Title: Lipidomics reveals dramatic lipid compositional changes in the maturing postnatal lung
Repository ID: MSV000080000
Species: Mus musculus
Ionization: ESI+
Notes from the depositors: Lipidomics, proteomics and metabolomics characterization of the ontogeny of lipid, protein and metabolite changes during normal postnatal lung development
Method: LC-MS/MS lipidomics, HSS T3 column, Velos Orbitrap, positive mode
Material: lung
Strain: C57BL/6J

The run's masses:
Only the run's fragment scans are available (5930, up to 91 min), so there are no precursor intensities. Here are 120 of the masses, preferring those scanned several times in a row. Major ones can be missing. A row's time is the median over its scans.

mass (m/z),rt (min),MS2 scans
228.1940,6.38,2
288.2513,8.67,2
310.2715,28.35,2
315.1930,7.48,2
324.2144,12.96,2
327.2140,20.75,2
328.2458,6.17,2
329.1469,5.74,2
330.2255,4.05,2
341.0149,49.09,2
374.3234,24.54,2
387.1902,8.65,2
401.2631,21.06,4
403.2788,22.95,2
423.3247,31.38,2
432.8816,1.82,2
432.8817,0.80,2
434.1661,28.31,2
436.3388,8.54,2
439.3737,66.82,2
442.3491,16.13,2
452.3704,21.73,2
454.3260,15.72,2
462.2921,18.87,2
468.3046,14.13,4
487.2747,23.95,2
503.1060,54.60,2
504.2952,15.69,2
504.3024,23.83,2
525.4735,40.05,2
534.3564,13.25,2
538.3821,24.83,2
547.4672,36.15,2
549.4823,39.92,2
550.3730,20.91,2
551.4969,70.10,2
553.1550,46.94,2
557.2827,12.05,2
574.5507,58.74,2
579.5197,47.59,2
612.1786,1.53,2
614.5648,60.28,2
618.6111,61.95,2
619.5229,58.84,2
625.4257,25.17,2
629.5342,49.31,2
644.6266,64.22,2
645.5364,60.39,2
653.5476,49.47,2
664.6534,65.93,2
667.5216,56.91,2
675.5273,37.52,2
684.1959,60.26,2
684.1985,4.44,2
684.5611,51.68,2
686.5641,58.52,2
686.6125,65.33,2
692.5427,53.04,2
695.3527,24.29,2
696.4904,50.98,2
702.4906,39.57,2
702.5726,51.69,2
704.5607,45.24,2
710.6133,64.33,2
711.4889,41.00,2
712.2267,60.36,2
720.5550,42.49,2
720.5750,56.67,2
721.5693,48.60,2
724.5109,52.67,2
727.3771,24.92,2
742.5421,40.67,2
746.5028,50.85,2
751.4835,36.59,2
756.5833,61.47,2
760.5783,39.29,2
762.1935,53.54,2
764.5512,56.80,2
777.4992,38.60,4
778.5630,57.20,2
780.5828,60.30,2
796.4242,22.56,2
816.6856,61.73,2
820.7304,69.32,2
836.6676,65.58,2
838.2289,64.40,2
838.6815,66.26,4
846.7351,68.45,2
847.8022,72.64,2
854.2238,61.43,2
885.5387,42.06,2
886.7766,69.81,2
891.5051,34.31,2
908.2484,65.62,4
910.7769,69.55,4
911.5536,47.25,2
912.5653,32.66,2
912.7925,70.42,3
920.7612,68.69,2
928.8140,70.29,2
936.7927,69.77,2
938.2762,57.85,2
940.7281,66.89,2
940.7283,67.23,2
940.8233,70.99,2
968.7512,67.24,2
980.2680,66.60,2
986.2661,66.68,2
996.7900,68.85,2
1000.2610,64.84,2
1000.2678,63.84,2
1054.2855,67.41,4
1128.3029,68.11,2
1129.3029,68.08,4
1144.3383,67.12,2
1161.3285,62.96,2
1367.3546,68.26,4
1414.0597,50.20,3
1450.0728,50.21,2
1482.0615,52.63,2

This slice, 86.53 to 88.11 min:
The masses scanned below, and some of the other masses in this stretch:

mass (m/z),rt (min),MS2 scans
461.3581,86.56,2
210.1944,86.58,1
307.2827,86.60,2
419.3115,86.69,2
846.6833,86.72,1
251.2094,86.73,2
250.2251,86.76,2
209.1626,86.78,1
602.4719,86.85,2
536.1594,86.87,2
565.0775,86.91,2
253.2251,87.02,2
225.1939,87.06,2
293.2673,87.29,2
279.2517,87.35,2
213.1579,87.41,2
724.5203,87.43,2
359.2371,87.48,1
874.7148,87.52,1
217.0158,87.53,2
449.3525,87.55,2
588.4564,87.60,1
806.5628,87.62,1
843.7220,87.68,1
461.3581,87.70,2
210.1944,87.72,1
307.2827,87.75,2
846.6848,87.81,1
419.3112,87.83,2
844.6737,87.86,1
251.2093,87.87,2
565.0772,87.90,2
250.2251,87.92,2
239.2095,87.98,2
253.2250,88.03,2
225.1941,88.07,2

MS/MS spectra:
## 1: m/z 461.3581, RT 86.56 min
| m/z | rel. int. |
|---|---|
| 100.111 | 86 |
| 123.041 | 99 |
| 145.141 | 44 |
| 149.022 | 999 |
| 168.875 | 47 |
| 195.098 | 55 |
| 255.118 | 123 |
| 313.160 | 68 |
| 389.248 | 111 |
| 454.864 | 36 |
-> C29H49O4+; most likely C29H48O4 as [M+H]+. No structure assigned.
Annotated peaks: 149.022 = C8H5O3+
Ranked candidates for C29H48O4 [M+H]+: 1-O-decyl 2-O-undecyl benzene-1,2-dicarboxylate, CCCCCCCCCCCOC(=O)c1ccccc1C(=O)OCCCCCCCCCC, p=0.20; 2-henicosoxycarbonylbenzoic acid, CCCCCCCCCCCCCCCCCCCCCOC(=O)c1ccccc1C(=O)O, p=0.07; something else, p=0.73

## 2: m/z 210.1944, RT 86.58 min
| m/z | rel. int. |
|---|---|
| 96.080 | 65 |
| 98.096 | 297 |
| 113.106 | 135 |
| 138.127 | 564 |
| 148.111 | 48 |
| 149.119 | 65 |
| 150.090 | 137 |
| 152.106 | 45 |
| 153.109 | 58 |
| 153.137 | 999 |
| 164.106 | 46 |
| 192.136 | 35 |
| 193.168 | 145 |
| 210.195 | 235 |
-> C12H24N3+; most likely C12H23N3 as [M+H]+. No structure assigned.
Annotated peaks: 210.195 = C12H24N3+ (precursor); 193.168 = C12H21N2+; 153.137 = C9H17N2+; 138.127 = C9H16N+; 113.106 = C6H13N2+; 98.096 = C6H12N+; 96.080 = C6H10N+

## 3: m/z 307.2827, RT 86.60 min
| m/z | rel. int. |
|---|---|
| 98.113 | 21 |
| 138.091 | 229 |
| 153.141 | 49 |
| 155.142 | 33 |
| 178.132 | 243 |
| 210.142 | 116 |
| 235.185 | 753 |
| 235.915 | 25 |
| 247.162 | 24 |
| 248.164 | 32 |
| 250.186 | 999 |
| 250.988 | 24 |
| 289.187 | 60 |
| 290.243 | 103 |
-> Composition C18H35N4+; not identified further. This scan alone may not settle the call. Some main peaks are unassigned, so the spectrum may be mixed.

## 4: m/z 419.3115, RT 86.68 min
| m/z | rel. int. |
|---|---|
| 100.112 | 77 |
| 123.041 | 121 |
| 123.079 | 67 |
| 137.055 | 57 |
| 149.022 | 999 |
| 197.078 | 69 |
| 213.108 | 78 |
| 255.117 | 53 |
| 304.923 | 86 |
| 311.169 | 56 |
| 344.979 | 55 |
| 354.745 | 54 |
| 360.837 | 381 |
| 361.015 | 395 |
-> [M+H]+ of C26H42O4; a weak lead is Diisononyl phthalate, CC(C)CCCCCCOC(=O)c1ccccc1C(=O)OCCCCCCC(C)C or something close to it.
Annotated peaks: 149.022 = C8H5O3+; 123.079 = C8H11O+
Ranked candidates for C26H42O4 [M+H]+: Diisononyl phthalate, CC(C)CCCCCCOC(=O)c1ccccc1C(=O)OCCCCCCC(C)C, p=0.24; something else, p=0.76

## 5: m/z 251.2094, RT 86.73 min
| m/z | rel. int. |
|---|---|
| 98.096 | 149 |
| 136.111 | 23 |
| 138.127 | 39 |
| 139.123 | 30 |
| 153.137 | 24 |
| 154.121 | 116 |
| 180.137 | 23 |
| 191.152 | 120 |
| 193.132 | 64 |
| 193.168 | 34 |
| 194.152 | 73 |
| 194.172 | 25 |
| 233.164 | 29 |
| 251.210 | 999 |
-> Ion C15H27N2O+; neutral C15H26N2O, RDBE 4; structure open.
Annotated peaks: 251.210 = C15H27N2O+ (precursor); 194.152 = C12H20NO+; 193.168 = C12H21N2+; 193.132 = C11H17N2O+; 191.152 = C12H19N2+; 180.137 = C11H18NO+; 154.121 = C9H16NO+; 153.137 = C9H17N2+; 139.123 = C8H15N2+; 138.127 = C9H16N+; 136.111 = C9H14N+; 98.096 = C6H12N+

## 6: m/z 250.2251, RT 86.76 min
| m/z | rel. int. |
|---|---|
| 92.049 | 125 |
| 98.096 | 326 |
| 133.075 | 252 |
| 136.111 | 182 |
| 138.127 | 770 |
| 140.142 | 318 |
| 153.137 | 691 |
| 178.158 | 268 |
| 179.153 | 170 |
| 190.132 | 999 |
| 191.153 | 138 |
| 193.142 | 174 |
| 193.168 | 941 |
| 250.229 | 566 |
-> Losses from the precursor: C3H9N to 191.153. Small ions: 153.137 C9H17N2+, 140.142 C9H18N+, 138.127 C9H16N+, 98.096 C6H12N+, 92.049 C6H6N+.

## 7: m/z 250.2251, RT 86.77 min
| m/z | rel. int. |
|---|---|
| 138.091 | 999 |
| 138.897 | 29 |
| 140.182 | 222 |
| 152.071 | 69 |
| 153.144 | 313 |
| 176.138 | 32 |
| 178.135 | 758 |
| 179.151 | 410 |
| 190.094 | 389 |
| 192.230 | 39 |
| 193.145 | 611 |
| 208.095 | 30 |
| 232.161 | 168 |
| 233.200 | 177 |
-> Losses from the precursor: NH3 to 233.200.

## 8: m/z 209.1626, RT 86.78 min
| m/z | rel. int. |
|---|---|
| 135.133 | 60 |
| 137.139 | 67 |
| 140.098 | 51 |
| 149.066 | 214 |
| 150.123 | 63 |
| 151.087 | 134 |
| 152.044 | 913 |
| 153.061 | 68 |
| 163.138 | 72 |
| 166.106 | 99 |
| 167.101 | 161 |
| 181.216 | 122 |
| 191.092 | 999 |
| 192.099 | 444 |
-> Tentative composition C12H21N2O+. This scan alone may not settle the call. Some main peaks are unassigned, so the spectrum may be mixed.

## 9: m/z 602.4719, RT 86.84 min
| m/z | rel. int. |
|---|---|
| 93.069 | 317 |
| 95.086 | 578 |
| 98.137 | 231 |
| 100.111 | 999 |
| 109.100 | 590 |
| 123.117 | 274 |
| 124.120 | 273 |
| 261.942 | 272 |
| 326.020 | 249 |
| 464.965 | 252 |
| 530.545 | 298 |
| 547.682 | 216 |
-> Tentative composition C37H64NO5+.
Annotated peaks: 123.117 = C9H15+; 109.100 = C8H13+; 100.111 = C6H14N+; 95.086 = C7H11+; 93.069 = C7H9+
Ranked candidates for C37H63NO5 [M+H]+: COC1CC23COCC(C)(C1OCC(C)(N)C(C)C)C2CCC1C3=CCC2(C)C(C(=O)O)C(C)(C(C)C(C)C)CCC12C, p=0.12; something else, p=0.88

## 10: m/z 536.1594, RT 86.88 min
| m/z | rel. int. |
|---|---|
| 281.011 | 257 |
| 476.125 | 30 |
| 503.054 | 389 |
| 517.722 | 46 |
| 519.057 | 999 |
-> Reads as siloxane background ion. This scan alone may not settle the call.

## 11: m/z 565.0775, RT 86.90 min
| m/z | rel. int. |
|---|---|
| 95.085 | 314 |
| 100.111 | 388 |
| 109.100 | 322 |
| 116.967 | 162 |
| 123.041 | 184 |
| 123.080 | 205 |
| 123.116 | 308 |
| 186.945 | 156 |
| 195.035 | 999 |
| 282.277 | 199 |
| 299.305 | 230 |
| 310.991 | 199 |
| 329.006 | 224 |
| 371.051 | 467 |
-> Small ions: 123.116 C9H15+, 123.080 C8H11O+, 109.100 C8H13+, 100.111 C6H14N+, 95.085 C7H11+.

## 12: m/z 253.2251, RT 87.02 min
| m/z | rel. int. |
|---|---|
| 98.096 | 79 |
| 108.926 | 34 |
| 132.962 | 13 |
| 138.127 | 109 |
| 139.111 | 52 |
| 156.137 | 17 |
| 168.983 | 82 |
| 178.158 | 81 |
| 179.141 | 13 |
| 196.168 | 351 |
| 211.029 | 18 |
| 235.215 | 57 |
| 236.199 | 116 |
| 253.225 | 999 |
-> Composition C15H29N2O+; not identified further.
Annotated peaks: 253.225 = C15H29N2O+ (precursor); 236.199 = C15H26NO+; 235.215 = C15H27N2+; 196.168 = C12H22NO+; 178.158 = C12H20N+; 156.137 = C9H18NO+; 139.111 = C9H15O+; 138.127 = C9H16N+; 98.096 = C6H12N+

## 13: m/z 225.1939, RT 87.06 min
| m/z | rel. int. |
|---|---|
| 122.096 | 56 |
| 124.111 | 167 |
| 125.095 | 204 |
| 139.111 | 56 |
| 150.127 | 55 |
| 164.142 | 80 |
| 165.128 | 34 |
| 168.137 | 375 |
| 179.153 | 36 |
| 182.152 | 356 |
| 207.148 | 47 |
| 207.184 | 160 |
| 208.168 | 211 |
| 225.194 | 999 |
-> C13H25N2O+; most likely C13H24N2O as [M+H]+. No structure assigned.
Annotated peaks: 225.194 = C13H25N2O+ (precursor); 208.168 = C13H22NO+; 207.184 = C13H23N2+; 182.152 = C11H20NO+; 179.153 = C11H19N2+; 168.137 = C10H18NO+; 164.142 = C11H18N+; 150.127 = C10H16N+; 139.111 = C9H15O+; 125.095 = C8H13O+; 124.111 = C8H14N+; 122.096 = C8H12N+

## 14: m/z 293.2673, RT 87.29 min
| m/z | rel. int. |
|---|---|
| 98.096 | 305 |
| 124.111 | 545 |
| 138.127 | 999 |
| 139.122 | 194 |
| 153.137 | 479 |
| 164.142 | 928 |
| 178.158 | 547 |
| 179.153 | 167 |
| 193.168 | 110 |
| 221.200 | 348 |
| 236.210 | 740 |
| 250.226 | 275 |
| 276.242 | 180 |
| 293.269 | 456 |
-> C17H33N4+; most likely C17H32N4 as [M+H]+. No structure assigned.
Annotated peaks: 293.269 = C17H33N4+ (precursor); 276.242 = C17H30N3+; 250.226 = C15H28N3+; 236.210 = C14H26N3+; 221.200 = C14H25N2+; 193.168 = C12H21N2+; 179.153 = C11H19N2+; 178.158 = C12H20N+; 164.142 = C11H18N+; 153.137 = C9H17N2+; 139.122 = C8H15N2+; 138.127 = C9H16N+; 124.111 = C8H14N+; 98.096 = C6H12N+

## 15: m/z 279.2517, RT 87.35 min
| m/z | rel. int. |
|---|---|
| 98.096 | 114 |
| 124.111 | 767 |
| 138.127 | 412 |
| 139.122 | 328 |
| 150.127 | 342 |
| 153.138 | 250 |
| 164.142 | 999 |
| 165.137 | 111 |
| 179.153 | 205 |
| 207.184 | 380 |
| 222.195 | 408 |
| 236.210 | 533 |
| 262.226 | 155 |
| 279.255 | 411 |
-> C16H31N4+; most likely C16H30N4 as [M+H]+. No structure assigned.
Annotated peaks: 279.255 = C16H31N4+ (precursor); 262.226 = C16H28N3+; 236.210 = C14H26N3+; 222.195 = C13H24N3+; 207.184 = C13H23N2+; 179.153 = C11H19N2+; 165.137 = C10H17N2+; 164.142 = C11H18N+; 153.138 = C9H17N2+; 150.127 = C10H16N+; 139.122 = C8H15N2+; 138.127 = C9H16N+; 124.111 = C8H14N+; 98.096 = C6H12N+

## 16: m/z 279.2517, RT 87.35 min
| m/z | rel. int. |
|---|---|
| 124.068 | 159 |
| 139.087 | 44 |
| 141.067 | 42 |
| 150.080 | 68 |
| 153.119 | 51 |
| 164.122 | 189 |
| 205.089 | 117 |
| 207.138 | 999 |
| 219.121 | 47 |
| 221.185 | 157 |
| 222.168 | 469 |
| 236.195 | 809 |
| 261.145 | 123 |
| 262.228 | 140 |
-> Tentative composition C16H31N4+. This scan alone may not settle the call. Some main peaks are unassigned, so the spectrum may be mixed.

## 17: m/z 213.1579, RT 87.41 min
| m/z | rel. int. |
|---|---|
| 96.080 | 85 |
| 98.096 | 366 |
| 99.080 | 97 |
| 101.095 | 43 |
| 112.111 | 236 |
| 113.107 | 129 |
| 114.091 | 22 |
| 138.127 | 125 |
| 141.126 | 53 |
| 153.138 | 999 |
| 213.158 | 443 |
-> Composition C11H21N2O2+; not identified further.
Annotated peaks: 213.158 = C11H21N2O2+ (precursor); 153.138 = C9H17N2+; 141.126 = C9H17O+; 138.127 = C9H16N+; 113.107 = C6H13N2+; 112.111 = C7H14N+; 101.095 = C6H13O+; 99.080 = C6H11O+; 98.096 = C6H12N+; 96.080 = C6H10N+

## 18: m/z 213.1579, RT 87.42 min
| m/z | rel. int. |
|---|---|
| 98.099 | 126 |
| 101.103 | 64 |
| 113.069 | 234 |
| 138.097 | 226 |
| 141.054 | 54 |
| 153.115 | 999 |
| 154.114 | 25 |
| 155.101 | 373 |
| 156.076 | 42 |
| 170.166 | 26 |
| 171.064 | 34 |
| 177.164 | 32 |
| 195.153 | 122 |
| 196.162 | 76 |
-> Tentative composition C11H21N2O2+. Some main peaks are unassigned, so the spectrum may be mixed.

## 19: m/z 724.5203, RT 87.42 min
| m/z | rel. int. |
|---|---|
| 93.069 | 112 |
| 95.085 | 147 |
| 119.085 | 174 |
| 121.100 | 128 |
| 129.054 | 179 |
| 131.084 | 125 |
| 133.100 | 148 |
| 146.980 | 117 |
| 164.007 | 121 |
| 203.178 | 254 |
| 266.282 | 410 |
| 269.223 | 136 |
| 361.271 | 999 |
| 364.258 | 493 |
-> Composition C41H75NO7P+; not identified further.
Annotated peaks: 364.258 = C18H39NO4P+; 361.271 = C23H37O3+; 269.223 = C20H29+; 266.282 = C18H36N+; 203.178 = C15H23+; 133.100 = C10H13+; 131.084 = C10H11+; 129.054 = C6H9O3+; 121.100 = C9H13+; 119.085 = C9H11+; 95.085 = C7H11+; 93.069 = C7H9+

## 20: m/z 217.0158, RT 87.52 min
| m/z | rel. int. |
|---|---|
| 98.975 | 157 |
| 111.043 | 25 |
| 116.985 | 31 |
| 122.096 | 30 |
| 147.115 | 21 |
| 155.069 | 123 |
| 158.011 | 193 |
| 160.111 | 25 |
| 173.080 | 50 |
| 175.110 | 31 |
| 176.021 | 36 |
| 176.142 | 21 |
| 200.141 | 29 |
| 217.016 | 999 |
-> Unassigned.

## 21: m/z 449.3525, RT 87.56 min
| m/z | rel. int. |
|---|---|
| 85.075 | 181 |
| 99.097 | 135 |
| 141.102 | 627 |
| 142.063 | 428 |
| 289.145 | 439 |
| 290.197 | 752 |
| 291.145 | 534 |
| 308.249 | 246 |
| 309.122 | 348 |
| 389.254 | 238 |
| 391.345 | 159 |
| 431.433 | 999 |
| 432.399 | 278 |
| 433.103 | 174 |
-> Small ions: 141.102 C7H13N2O+, 85.075 C4H9N2+.

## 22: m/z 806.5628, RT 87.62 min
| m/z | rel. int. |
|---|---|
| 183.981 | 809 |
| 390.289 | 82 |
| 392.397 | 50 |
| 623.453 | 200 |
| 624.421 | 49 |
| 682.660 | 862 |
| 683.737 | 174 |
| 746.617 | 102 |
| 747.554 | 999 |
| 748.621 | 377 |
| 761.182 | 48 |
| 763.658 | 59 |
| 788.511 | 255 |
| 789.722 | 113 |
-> Tentative composition C46H81NO8P+. Some main peaks are unassigned, so the spectrum may be mixed.

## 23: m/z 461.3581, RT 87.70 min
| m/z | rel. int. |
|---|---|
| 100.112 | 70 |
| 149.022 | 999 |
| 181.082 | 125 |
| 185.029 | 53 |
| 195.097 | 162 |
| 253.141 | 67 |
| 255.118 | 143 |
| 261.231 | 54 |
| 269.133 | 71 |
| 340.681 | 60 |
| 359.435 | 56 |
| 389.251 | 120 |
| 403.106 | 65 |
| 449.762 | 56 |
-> C29H49O4+; most likely C29H48O4 as [M+H]+. No structure assigned.
Annotated peaks: 253.141 = C14H21O4+; 149.022 = C8H5O3+
Ranked candidates for C29H48O4 [M+H]+: 1-O-decyl 2-O-undecyl benzene-1,2-dicarboxylate, CCCCCCCCCCCOC(=O)c1ccccc1C(=O)OCCCCCCCCCC, p=0.20; 2-henicosoxycarbonylbenzoic acid, CCCCCCCCCCCCCCCCCCCCCOC(=O)c1ccccc1C(=O)O, p=0.07; something else, p=0.73

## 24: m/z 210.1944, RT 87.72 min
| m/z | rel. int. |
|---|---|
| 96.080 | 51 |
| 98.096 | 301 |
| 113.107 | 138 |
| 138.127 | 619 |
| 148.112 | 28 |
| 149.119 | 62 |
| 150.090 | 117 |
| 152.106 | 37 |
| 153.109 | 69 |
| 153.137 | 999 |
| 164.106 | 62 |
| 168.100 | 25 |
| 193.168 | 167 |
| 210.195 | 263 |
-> C12H24N3+; most likely C12H23N3 as [M+H]+. No structure assigned.
Annotated peaks: 210.195 = C12H24N3+ (precursor); 193.168 = C12H21N2+; 153.137 = C9H17N2+; 138.127 = C9H16N+; 113.107 = C6H13N2+; 98.096 = C6H12N+; 96.080 = C6H10N+

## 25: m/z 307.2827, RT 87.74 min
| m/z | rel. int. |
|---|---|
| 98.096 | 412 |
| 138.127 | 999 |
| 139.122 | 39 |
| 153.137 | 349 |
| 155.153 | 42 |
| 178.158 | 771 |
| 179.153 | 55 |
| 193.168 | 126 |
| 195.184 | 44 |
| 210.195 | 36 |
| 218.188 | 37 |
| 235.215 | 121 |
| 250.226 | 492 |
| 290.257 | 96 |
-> C18H35N4+; most likely C18H34N4 as [M+H]+. No structure assigned.
Annotated peaks: 290.257 = C18H32N3+; 250.226 = C15H28N3+; 235.215 = C15H27N2+; 195.184 = C12H23N2+; 193.168 = C12H21N2+; 179.153 = C11H19N2+; 178.158 = C12H20N+; 155.153 = C9H19N2+; 153.137 = C9H17N2+; 138.127 = C9H16N+; 98.096 = C6H12N+
Ranked candidates for C18H34N4 [M+H]+: CC1(C)CC(=NN=C2CC(C)(C)NC(C)(C)C2)CC(C)(C)N1, p=0.22; CCC1CC(=NN=C2CC(C)(C)NC(C)(C)C2)CC(C)(C)N1, p=0.09; something else, p=0.69

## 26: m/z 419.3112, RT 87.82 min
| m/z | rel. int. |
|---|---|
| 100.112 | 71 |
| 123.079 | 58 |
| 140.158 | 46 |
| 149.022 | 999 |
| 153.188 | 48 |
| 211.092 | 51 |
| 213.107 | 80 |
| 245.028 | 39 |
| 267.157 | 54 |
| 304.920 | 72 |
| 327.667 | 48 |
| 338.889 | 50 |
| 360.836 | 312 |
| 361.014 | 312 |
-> [M+H]+ of C26H42O4; a weak lead is Diisononyl phthalate, CC(C)CCCCCCOC(=O)c1ccccc1C(=O)OCCCCCCC(C)C or something close to it.
Annotated peaks: 267.157 = C15H23O4+; 149.022 = C8H5O3+; 123.079 = C8H11O+
Ranked candidates for C26H42O4 [M+H]+: Diisononyl phthalate, CC(C)CCCCCCOC(=O)c1ccccc1C(=O)OCCCCCCC(C)C, p=0.24; something else, p=0.76

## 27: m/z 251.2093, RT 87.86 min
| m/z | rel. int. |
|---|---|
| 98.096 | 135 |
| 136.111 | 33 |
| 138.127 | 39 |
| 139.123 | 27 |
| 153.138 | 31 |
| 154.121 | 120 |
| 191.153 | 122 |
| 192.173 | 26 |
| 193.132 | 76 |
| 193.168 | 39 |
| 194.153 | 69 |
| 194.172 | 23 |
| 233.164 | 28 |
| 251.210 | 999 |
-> C15H27N2O+ fits the precursor's mass; [M+H]+ of C15H26N2O. Structure not assigned.
Annotated peaks: 251.210 = C15H27N2O+ (precursor); 194.153 = C12H20NO+; 193.168 = C12H21N2+; 193.132 = C11H17N2O+; 192.173 = C13H22N+; 191.153 = C12H19N2+; 154.121 = C9H16NO+; 153.138 = C9H17N2+; 138.127 = C9H16N+; 136.111 = C9H14N+; 98.096 = C6H12N+

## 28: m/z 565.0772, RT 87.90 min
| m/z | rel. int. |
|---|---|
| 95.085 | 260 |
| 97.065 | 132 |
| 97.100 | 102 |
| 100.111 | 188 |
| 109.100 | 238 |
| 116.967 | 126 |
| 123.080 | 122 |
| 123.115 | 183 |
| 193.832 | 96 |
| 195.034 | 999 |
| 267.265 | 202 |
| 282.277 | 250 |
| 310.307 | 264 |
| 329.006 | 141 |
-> Small ions: 123.115 C9H15+, 123.080 C8H11O+, 109.100 C8H13+, 100.111 C6H14N+, 97.100 C7H13+, 97.065 C6H9O+, 95.085 C7H11+.

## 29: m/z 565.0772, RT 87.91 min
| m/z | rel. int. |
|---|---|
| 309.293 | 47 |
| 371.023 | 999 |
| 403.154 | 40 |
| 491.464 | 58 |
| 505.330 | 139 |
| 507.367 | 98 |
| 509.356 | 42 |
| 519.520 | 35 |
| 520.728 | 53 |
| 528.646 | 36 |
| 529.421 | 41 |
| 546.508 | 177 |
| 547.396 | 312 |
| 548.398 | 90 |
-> [M+H]+ of C16H26N2O16P2; a weak lead is dTDP-D-glucose, Cc1cn(C2CC(O)C(COP(=O)(O)OP(=O)(O)OC3OC(CO)C(O)C(O)C3O)O2)c(=O)[nH]c1=O or something close to it.
Annotated peaks: 403.154 = C13H27N2O12+

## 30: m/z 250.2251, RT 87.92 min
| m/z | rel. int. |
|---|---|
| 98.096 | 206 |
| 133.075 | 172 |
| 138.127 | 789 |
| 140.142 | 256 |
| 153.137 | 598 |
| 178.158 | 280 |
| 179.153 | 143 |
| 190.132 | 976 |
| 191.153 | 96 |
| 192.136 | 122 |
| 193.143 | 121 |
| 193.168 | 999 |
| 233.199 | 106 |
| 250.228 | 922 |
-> Losses from the precursor: NH3 to 233.199. Small ions: 153.137 C9H17N2+, 140.142 C9H18N+, 138.127 C9H16N+, 98.096 C6H12N+.

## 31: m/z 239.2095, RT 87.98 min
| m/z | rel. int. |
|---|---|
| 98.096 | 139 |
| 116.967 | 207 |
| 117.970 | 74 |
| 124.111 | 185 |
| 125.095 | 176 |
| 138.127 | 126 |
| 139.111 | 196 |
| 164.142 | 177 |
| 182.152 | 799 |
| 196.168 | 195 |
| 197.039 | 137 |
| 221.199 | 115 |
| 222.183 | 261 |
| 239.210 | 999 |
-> C14H27N2O+; most likely C14H26N2O as [M+H]+. No structure assigned.
Annotated peaks: 239.210 = C14H27N2O+ (precursor); 222.183 = C14H24NO+; 221.199 = C14H25N2+; 196.168 = C12H22NO+; 182.152 = C11H20NO+; 164.142 = C11H18N+; 139.111 = C9H15O+; 138.127 = C9H16N+; 125.095 = C8H13O+; 124.111 = C8H14N+; 98.096 = C6H12N+

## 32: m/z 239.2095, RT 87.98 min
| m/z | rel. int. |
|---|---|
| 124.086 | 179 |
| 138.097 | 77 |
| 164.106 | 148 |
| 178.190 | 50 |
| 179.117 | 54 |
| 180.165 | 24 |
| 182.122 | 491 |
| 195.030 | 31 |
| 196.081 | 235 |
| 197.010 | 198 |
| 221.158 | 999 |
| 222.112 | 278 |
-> Composition C14H27N2O+; not identified further. This scan alone may not settle the call. Some main peaks are unassigned, so the spectrum may be mixed.

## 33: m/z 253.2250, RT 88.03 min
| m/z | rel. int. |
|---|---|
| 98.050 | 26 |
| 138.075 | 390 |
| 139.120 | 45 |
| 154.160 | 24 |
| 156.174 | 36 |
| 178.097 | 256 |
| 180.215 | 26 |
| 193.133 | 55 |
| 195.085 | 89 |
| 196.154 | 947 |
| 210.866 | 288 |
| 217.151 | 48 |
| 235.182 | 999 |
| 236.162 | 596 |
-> Composition C15H29N2O+; not identified further. This scan alone may not settle the call. Some main peaks are unassigned, so the spectrum may be mixed.

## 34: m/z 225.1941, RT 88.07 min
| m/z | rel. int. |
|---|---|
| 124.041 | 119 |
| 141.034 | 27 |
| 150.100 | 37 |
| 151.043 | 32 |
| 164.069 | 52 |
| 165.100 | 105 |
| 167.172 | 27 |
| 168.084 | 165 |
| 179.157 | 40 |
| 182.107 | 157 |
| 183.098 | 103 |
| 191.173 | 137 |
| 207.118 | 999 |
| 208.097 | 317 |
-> Composition C13H25N2O+; not identified further. This scan alone may not settle the call. Some main peaks are unassigned, so the spectrum may be mixed.

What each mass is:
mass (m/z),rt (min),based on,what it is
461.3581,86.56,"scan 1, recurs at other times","probably C29H48O4 [M+H]+ (perhaps background, or a peak's tail)"
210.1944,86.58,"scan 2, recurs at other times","probably C12H23N3 [M+H]+ (perhaps background, or a peak's tail)"
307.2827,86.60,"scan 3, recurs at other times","probably C18H35N4+ (the spectrum may be mixed) (perhaps background, or a peak's tail)"
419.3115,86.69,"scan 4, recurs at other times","tentatively Diisononyl phthalate or an isomer, C26H42O4 [M+H]+, usually a lab contaminant (perhaps background, or a peak's tail)"
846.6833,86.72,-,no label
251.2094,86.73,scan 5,C15H27N2O+
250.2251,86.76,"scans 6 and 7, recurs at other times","no label (perhaps background, or a peak's tail)"
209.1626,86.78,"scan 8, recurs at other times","tentatively C12H21N2O+ (the spectrum may be mixed) (perhaps background, or a peak's tail)"
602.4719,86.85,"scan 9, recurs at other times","tentatively C37H64NO5+ (perhaps background, or a peak's tail)"
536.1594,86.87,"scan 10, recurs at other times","probably a siloxane background ion (perhaps background, or a peak's tail)"
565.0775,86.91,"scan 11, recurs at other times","no label (perhaps background, or a peak's tail)"
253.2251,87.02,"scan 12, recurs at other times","C15H29N2O+ (perhaps background, or a peak's tail)"
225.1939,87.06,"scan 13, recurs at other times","probably C13H24N2O [M+H]+ (perhaps background, or a peak's tail)"
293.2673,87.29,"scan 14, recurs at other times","probably C17H32N4 [M+H]+ (perhaps background, or a peak's tail)"
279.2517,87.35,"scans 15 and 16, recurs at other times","probably C16H30N4 [M+H]+ (perhaps background, or a peak's tail)"
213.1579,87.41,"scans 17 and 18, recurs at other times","C11H21N2O2+ (perhaps background, or a peak's tail)"
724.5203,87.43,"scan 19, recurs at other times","C41H75NO7P+ (perhaps background, or a peak's tail)"
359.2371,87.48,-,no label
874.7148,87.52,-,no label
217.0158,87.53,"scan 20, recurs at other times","no label (perhaps background, or a peak's tail)"
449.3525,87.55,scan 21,no label
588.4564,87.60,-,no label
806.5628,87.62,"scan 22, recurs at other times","tentatively C46H81NO8P+ (the spectrum may be mixed) (perhaps background, or a peak's tail)"
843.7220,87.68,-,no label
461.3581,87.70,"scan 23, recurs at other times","probably C29H48O4 [M+H]+ (perhaps background, or a peak's tail)"
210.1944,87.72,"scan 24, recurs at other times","probably C12H23N3 [M+H]+ (perhaps background, or a peak's tail)"
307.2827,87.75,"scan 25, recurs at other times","probably C18H34N4 [M+H]+ (perhaps background, or a peak's tail)"
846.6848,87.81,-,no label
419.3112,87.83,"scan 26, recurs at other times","tentatively Diisononyl phthalate or an isomer, C26H42O4 [M+H]+, usually a lab contaminant (perhaps background, or a peak's tail)"
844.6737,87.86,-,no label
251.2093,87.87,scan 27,probably C15H26N2O [M+H]+
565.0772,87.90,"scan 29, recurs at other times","tentatively dTDP-D-glucose or an isomer, C16H26N2O16P2 [M+H]+ (perhaps background, or a peak's tail)"
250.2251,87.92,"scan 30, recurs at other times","no label (perhaps background, or a peak's tail)"
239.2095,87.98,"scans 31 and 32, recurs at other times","probably C14H26N2O [M+H]+ (perhaps background, or a peak's tail)"
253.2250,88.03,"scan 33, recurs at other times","probably C15H29N2O+ (the spectrum may be mixed) (perhaps background, or a peak's tail)"
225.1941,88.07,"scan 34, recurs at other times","probably C13H25N2O+ (the spectrum may be mixed) (perhaps background, or a peak's tail)"